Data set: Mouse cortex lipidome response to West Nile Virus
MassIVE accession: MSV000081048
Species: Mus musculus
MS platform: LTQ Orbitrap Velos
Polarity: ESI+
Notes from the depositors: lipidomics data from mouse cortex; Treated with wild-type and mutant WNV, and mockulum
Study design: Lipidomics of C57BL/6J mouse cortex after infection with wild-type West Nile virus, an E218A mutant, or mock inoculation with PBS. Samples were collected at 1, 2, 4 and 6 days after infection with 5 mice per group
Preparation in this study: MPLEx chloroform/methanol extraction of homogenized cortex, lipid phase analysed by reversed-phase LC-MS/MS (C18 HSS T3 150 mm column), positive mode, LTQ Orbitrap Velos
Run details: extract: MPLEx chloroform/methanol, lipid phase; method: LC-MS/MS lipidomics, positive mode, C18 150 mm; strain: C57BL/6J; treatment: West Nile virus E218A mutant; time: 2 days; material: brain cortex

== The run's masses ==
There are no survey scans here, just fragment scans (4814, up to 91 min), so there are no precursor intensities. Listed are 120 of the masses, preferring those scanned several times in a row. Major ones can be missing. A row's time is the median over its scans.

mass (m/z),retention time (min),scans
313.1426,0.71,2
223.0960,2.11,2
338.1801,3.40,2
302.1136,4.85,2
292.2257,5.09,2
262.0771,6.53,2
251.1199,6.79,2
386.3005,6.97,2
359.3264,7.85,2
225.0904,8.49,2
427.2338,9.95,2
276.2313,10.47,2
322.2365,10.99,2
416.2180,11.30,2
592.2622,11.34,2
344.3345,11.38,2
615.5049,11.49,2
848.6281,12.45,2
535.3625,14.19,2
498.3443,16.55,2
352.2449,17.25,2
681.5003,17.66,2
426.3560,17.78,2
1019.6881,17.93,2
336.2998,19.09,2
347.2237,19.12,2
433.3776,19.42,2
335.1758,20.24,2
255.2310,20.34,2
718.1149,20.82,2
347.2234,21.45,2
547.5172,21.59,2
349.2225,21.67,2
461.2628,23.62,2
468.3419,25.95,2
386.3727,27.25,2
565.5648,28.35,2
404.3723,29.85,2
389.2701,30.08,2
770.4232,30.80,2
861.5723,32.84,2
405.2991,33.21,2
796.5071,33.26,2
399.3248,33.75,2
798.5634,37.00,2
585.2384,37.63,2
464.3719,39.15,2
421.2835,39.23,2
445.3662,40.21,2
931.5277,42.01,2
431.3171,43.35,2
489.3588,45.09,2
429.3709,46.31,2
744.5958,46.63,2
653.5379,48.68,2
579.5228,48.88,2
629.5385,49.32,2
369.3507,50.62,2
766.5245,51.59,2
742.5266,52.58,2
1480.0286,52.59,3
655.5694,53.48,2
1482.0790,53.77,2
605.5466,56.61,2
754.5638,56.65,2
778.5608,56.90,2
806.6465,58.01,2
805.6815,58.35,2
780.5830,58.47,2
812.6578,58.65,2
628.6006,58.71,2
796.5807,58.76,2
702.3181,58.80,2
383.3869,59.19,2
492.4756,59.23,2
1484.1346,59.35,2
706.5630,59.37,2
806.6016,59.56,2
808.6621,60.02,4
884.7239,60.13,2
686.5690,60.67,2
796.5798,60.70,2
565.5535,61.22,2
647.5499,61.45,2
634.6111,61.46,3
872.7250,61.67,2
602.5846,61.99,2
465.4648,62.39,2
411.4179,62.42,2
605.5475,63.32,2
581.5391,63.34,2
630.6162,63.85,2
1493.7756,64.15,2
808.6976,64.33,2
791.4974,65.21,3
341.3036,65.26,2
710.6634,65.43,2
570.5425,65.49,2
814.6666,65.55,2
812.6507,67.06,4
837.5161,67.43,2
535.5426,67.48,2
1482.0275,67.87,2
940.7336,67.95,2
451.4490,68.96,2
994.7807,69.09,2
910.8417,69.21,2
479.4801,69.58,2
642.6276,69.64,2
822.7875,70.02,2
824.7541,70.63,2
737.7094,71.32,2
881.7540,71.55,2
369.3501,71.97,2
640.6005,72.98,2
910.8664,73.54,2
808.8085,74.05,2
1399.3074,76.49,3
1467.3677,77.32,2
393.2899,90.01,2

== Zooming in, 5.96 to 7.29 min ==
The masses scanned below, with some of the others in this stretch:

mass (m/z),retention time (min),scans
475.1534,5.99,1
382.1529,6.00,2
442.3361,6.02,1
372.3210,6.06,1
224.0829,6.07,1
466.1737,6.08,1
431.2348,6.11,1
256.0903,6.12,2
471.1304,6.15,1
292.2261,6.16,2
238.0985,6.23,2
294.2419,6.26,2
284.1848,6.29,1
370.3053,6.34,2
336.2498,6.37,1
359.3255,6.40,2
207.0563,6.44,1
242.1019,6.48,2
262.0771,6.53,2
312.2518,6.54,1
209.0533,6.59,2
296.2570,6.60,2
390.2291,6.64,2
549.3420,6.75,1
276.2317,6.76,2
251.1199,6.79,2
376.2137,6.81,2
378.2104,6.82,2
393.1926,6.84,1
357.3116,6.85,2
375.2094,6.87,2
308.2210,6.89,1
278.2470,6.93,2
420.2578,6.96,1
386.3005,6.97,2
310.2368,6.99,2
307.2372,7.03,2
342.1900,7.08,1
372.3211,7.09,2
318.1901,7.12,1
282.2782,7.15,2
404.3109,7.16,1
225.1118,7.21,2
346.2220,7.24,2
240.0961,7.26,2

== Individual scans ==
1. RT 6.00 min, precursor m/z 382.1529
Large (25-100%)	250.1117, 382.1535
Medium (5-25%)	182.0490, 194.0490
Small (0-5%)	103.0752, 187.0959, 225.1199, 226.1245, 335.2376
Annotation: [M+H]+ of C16H23N5O4S, probably CSc1nc(NCC=C(C)C)c2ncn(C3OC(CO)C(O)C3O)c2n1. (p = 0.72).
Annotated peaks: 382.1535 precursor; 250.1117 C11H16N5S+ (piece *n1cnc2c(NCC=C(C)C)nc(SC)nc21); 182.0490 C6H8N5S+
Possible structures for C16H23N5O4S [M+H]+ (probability): CSc1nc(NCC=C(C)C)c2ncn(C3OC(CO)C(O)C3O)c2n1, p=0.72; none of these, p=0.28

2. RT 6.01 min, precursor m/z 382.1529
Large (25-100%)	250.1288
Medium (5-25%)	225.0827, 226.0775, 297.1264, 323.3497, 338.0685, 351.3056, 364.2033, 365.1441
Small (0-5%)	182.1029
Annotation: [M+H]+ of C16H23N5O4S, probably CSc1nc(NCC=C(C)C)c2ncn(C3OC(CO)C(O)C3O)c2n1. A better scan would help confirm this. (p = 0.70).
Annotated peaks: 297.1264 C14H21N2O3S+ (C2H3N3O lost); 250.1288 C11H16N5O2+; 182.1029 C7H12N5O+
Possible structures for C16H23N5O4S [M+H]+ (probability): CSc1nc(NCC=C(C)C)c2ncn(C3OC(CO)C(O)C3O)c2n1, p=0.70; none of these, p=0.30

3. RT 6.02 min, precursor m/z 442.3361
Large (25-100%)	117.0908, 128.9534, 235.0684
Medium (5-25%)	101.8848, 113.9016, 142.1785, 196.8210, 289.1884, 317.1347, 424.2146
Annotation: Tentative composition C21H48NO8+. A better scan would help confirm this.

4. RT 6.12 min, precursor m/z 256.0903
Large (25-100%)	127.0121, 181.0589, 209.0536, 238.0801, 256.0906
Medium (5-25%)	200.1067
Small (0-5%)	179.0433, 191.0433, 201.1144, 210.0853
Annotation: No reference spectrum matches. No confident formula. Neutral losses: H2O to 238.0801, C2H5NO2 to 181.0589.

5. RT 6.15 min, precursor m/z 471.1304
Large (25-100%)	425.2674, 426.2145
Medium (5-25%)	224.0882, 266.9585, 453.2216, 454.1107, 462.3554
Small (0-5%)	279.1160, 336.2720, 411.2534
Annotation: Reads as siloxane background ion. A better scan would help confirm this. (p = 0.91)

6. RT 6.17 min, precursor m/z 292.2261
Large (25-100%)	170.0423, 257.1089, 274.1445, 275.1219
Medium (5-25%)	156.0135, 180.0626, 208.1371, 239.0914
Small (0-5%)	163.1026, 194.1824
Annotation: Tentative composition C18H30NO2+. Some main peaks are unassigned, so the spectrum may be mixed.

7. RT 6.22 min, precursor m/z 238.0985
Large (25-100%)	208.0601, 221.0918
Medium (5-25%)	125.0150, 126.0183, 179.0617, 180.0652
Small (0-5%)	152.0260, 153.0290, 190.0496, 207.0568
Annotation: The ion is C13H17ClNO+. Some main peaks are unassigned, so the spectrum may be mixed.

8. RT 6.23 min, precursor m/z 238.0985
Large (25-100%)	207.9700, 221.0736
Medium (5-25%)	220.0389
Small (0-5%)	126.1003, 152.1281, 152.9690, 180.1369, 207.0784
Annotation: The ion is C13H17ClNO+. (p = 0.95). Likely class: Benzene and substituted derivatives. A better scan would help confirm this.
Annotated peaks: 221.0736 C13H14ClO+ (NH3 lost)

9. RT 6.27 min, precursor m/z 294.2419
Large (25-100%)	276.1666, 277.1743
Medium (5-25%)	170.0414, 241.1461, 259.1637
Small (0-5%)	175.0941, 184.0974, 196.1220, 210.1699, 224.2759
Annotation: Tentative composition C18H32NO2+. Some main peaks are unassigned, so the spectrum may be mixed.

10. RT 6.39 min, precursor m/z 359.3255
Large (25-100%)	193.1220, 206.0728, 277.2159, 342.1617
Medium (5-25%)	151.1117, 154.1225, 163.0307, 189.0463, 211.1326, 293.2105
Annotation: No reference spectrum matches. No confident formula. Fragments with one fitting formula: 151.1117 C10H15O+.

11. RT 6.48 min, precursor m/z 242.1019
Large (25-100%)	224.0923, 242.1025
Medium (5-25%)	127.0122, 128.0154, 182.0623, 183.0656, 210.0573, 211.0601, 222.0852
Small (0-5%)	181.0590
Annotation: Tentative composition C11H16NO5+. A better scan would help confirm this. (p = 0.78).
Annotated peaks: 242.1025 precursor; 224.0923 C11H14NO4+ (H2O lost); 211.0601 C10H11O5+ (CH5N lost); 183.0656 C9H11O4+ (C2H5NO lost)

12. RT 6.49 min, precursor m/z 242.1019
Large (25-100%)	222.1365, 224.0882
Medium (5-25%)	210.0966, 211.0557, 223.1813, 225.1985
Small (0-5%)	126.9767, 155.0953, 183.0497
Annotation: Tentative composition C11H16NO5+. A better scan would help confirm this.

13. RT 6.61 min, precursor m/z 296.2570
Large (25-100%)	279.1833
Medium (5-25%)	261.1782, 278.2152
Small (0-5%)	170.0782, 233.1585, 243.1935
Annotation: Tentative composition C18H34NO2+. Some main peaks are unassigned, so the spectrum may be mixed.

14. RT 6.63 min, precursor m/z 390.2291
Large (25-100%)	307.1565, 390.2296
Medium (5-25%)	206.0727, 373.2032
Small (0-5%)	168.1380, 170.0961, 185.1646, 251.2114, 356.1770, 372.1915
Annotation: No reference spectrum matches. Candidate ion formulas, none certain: C22H33ClN3O+ 0.61; C21H33N3O2P+ 0.23. If right, neutral C22H32ClN3O, [M+H]+. Under C22H33ClN3O+: fragment formulas: 373.2032 C22H30ClN2O+, 307.1565 C17H24ClN2O+, 251.2114 C15H27N2O+, 206.0727 C12H13ClN+, 185.1646 C10H21N2O+, 170.0961 C12H12N+. Neutral losses: NH3 to 373.2032.

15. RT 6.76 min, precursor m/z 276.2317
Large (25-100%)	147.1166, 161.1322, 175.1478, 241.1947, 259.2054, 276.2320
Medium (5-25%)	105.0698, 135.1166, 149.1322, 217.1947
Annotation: A weak lead: FA 18:4 amide, C18H29NO, [M+H]+. (p = 0.52).
Annotated peaks: 276.2320 precursor; 259.2054 C18H27O+ (NH3 lost); 241.1947 C18H25+ (H2O + NH3 lost); 217.1947 C16H25+ (C2H5NO lost); 175.1478 C13H19+; 161.1322 C12H17+; 149.1322 C11H17+; 147.1166 C11H15+; 135.1166 C10H15+; 105.0698 C8H9+

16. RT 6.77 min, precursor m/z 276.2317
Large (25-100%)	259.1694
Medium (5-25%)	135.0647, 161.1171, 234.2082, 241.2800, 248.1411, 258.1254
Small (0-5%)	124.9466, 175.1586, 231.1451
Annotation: Tentative composition C18H30NO+. Another ion of the same compound would help confirm this. Some main peaks are unassigned, so the spectrum may be mixed.

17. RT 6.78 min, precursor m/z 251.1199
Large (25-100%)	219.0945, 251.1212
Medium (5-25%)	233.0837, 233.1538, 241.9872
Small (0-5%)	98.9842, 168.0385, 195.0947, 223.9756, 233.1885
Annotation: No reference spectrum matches. Candidate ion formulas, none certain: C13H19N2OS+ 0.15. Neutral losses: CH4O to 219.0945.

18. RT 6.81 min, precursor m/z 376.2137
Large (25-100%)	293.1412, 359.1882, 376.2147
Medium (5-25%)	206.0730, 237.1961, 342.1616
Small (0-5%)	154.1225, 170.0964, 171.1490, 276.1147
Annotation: C21H31ClN3O+; most likely C21H30ClN3O as [M+H]+. No structure assigned. (p = 0.78).
Annotated peaks: 376.2147 precursor; 359.1882 C21H28ClN2O+ (NH3 lost); 293.1412 C16H22ClN2O+ (C5H9N lost); 237.1961 C14H25N2O+; 206.0730 C12H13ClN+; 171.1490 C9H19N2O+; 170.0964 C12H12N+

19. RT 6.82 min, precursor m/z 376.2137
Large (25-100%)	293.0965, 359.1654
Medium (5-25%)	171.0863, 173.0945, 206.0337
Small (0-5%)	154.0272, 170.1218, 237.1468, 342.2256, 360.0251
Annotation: Tentative composition C21H31ClN3O+. A better scan would help confirm this. Some main peaks are unassigned, so the spectrum may be mixed.

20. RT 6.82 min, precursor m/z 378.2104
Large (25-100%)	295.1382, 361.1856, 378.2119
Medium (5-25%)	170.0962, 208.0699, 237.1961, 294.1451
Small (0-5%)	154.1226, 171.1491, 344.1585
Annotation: Tentative composition C21H31ClN3O+. The selected precursor is its M+2 isotope peak.

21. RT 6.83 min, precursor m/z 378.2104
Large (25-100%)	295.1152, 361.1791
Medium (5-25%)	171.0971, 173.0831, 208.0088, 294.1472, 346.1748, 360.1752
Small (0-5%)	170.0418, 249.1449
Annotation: Tentative composition C21H31ClN3O+. The selected precursor is its M+2 isotope peak.

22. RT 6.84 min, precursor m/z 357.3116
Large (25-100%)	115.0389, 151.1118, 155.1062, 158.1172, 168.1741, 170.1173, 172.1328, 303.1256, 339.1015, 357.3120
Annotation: Tentative composition C20H41N2O3+. (p = 0.72).
Annotated peaks: 357.3120 precursor; 172.1328 C9H18NO2+; 170.1173 C9H16NO2+; 168.1741 C11H22N+; 158.1172 C8H16NO2+; 155.1062 C9H15O2+; 151.1118 C10H15O+; 115.0389 C5H7O3+

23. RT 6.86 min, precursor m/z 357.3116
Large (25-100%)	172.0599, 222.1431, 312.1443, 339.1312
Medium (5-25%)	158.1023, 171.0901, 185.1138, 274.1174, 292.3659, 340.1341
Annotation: Tentative composition C20H41N2O3+. A better scan would help confirm this. Some main peaks are unassigned, so the spectrum may be mixed.

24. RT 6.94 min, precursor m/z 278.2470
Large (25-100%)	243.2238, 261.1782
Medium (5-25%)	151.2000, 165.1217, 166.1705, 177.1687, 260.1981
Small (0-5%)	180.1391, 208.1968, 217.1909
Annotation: The ion is C18H32NO+. A better scan would help confirm this. Some main peaks are unassigned, so the spectrum may be mixed.

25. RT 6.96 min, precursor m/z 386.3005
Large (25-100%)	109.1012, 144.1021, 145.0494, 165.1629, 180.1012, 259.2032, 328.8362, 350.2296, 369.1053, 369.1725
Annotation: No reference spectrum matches. No confident formula. Fragments with one fitting formula: 165.1629 C12H21+, 144.1021 C7H14NO2+, 109.1012 C8H13+.

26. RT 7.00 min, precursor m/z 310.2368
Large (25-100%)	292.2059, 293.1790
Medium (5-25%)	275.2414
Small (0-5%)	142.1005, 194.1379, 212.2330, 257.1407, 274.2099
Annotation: The ion is C18H32NO3+. Another ion of the same compound would help confirm this.

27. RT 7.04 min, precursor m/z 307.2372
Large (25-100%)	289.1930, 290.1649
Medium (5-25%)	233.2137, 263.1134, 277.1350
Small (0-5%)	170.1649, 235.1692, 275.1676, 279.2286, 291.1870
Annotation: The ion is C18H31N2O2+. A better scan would help confirm this. Some main peaks are unassigned, so the spectrum may be mixed.

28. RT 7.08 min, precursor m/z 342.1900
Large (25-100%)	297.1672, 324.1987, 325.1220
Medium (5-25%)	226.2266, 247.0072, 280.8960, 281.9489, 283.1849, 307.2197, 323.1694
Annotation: Tentative composition C17H28NO6+. A better scan would help confirm this. Some main peaks are unassigned, so the spectrum may be mixed.

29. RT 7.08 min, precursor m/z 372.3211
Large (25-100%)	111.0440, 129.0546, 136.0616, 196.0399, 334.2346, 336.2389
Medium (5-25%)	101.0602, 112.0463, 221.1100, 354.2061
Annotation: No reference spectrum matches. No confident formula. Fragments with one fitting formula: 129.0546 C6H9O3+, 101.0602 C5H9O2+.

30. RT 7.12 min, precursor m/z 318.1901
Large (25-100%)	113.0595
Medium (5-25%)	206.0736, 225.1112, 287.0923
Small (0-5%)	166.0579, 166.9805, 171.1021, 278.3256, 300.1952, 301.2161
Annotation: Tentative composition C15H28NO6+. A better scan would help confirm this. (p = 0.76).
Annotated peaks: 225.1112 C12H17O4+; 113.0595 C6H9O2+

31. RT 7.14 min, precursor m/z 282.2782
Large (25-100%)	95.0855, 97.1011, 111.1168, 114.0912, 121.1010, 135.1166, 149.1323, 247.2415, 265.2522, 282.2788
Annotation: A weak lead: FA 18:1 amide, C18H35NO, [M+H]+. (p = 0.53).
Annotated peaks: 282.2788 precursor; 265.2522 C18H33O+ (NH3 lost); 247.2415 C18H31+ (H2O + NH3 lost); 149.1323 C11H17+; 135.1166 C10H15+; 121.1010 C9H13+; 114.0912 C6H12NO+; 111.1168 C8H15+; 97.1011 C7H13+; 95.0855 C7H11+

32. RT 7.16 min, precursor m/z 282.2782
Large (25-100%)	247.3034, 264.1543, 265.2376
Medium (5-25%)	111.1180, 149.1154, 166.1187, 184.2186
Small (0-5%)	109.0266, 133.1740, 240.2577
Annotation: Tentative composition C18H36NO+.

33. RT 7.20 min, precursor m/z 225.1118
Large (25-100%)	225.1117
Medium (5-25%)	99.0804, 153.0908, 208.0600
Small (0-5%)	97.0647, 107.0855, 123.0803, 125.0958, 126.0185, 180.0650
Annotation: Tentative composition C12H17O4+. (p = 0.50).
Annotated peaks: 225.1117 precursor; 153.0908 C9H13O2+ (C3H4O2 lost); 125.0958 C8H13O+; 123.0803 C8H11O+; 107.0855 C8H11+; 99.0804 C6H11O+; 97.0647 C6H9O+

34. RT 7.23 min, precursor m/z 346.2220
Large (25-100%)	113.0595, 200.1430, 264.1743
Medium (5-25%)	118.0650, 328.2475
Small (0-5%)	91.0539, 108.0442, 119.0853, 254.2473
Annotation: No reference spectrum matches. Candidate ion formulas, none certain: C17H32NO6+ 0.34. Fragments with one fitting formula: 118.0650 C8H8N+.

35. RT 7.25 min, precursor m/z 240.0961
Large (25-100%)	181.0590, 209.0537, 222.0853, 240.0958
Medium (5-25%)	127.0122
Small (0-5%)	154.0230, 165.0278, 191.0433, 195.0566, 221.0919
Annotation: Tentative composition C13H17ClNO+. The selected precursor is its M+2 isotope peak.

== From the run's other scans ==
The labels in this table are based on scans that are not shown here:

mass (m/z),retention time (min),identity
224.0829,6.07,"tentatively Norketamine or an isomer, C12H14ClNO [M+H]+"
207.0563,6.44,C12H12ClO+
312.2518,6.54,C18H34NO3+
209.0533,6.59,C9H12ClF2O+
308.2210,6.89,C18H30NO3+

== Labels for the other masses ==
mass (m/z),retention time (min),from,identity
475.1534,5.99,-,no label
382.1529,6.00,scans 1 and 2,"likely CSc1nc(NCC=C(C)C)c2ncn(C3OC(CO)C(O)C3O)c2n1, C16H23N5O4S [M+H]+"
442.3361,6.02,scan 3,tentatively C21H48NO8+
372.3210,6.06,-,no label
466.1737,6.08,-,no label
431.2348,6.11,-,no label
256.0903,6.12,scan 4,no label
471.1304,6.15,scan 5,probably a siloxane background ion
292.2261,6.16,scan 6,tentatively C18H30NO2+ (the spectrum may be mixed)
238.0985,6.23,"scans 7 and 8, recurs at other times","probably C13H17ClNO+ (the spectrum may be mixed) (perhaps background, or a peak's tail)"
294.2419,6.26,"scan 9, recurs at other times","tentatively C18H32NO2+ (the spectrum may be mixed) (perhaps background, or a peak's tail)"
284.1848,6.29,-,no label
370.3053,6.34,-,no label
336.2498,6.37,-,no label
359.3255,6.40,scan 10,no label
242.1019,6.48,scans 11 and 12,tentatively C11H16NO5+
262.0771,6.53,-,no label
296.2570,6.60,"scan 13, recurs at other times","tentatively C18H34NO2+ (the spectrum may be mixed) (perhaps background, or a peak's tail)"
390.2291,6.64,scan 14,no label
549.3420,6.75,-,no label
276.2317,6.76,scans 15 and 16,"tentatively FA 18:4 amide, C18H29NO [M+H]+"
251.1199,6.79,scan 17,no label
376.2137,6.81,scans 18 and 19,probably C21H30ClN3O [M+H]+
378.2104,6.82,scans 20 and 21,perhaps an isotope peak of C21H31ClN3O+
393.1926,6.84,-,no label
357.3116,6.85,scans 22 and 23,tentatively C20H41N2O3+
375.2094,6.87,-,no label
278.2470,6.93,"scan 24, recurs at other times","probably C18H32NO+ (the spectrum may be mixed) (perhaps background, or a peak's tail)"
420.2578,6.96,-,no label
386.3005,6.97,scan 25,no label
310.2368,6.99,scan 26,probably C18H32NO3+
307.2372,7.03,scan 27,probably C18H31N2O2+ (the spectrum may be mixed)
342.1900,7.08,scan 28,tentatively C17H28NO6+ (the spectrum may be mixed)
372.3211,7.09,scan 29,no label
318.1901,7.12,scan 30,tentatively C15H28NO6+
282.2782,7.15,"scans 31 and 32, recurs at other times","tentatively FA 18:1 amide, C18H35NO [M+H]+, usually a lab contaminant (perhaps background, or a peak's tail)"
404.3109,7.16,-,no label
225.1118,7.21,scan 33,tentatively C12H17O4+
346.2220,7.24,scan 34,no label
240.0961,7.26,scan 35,perhaps an isotope peak of C13H17ClNO+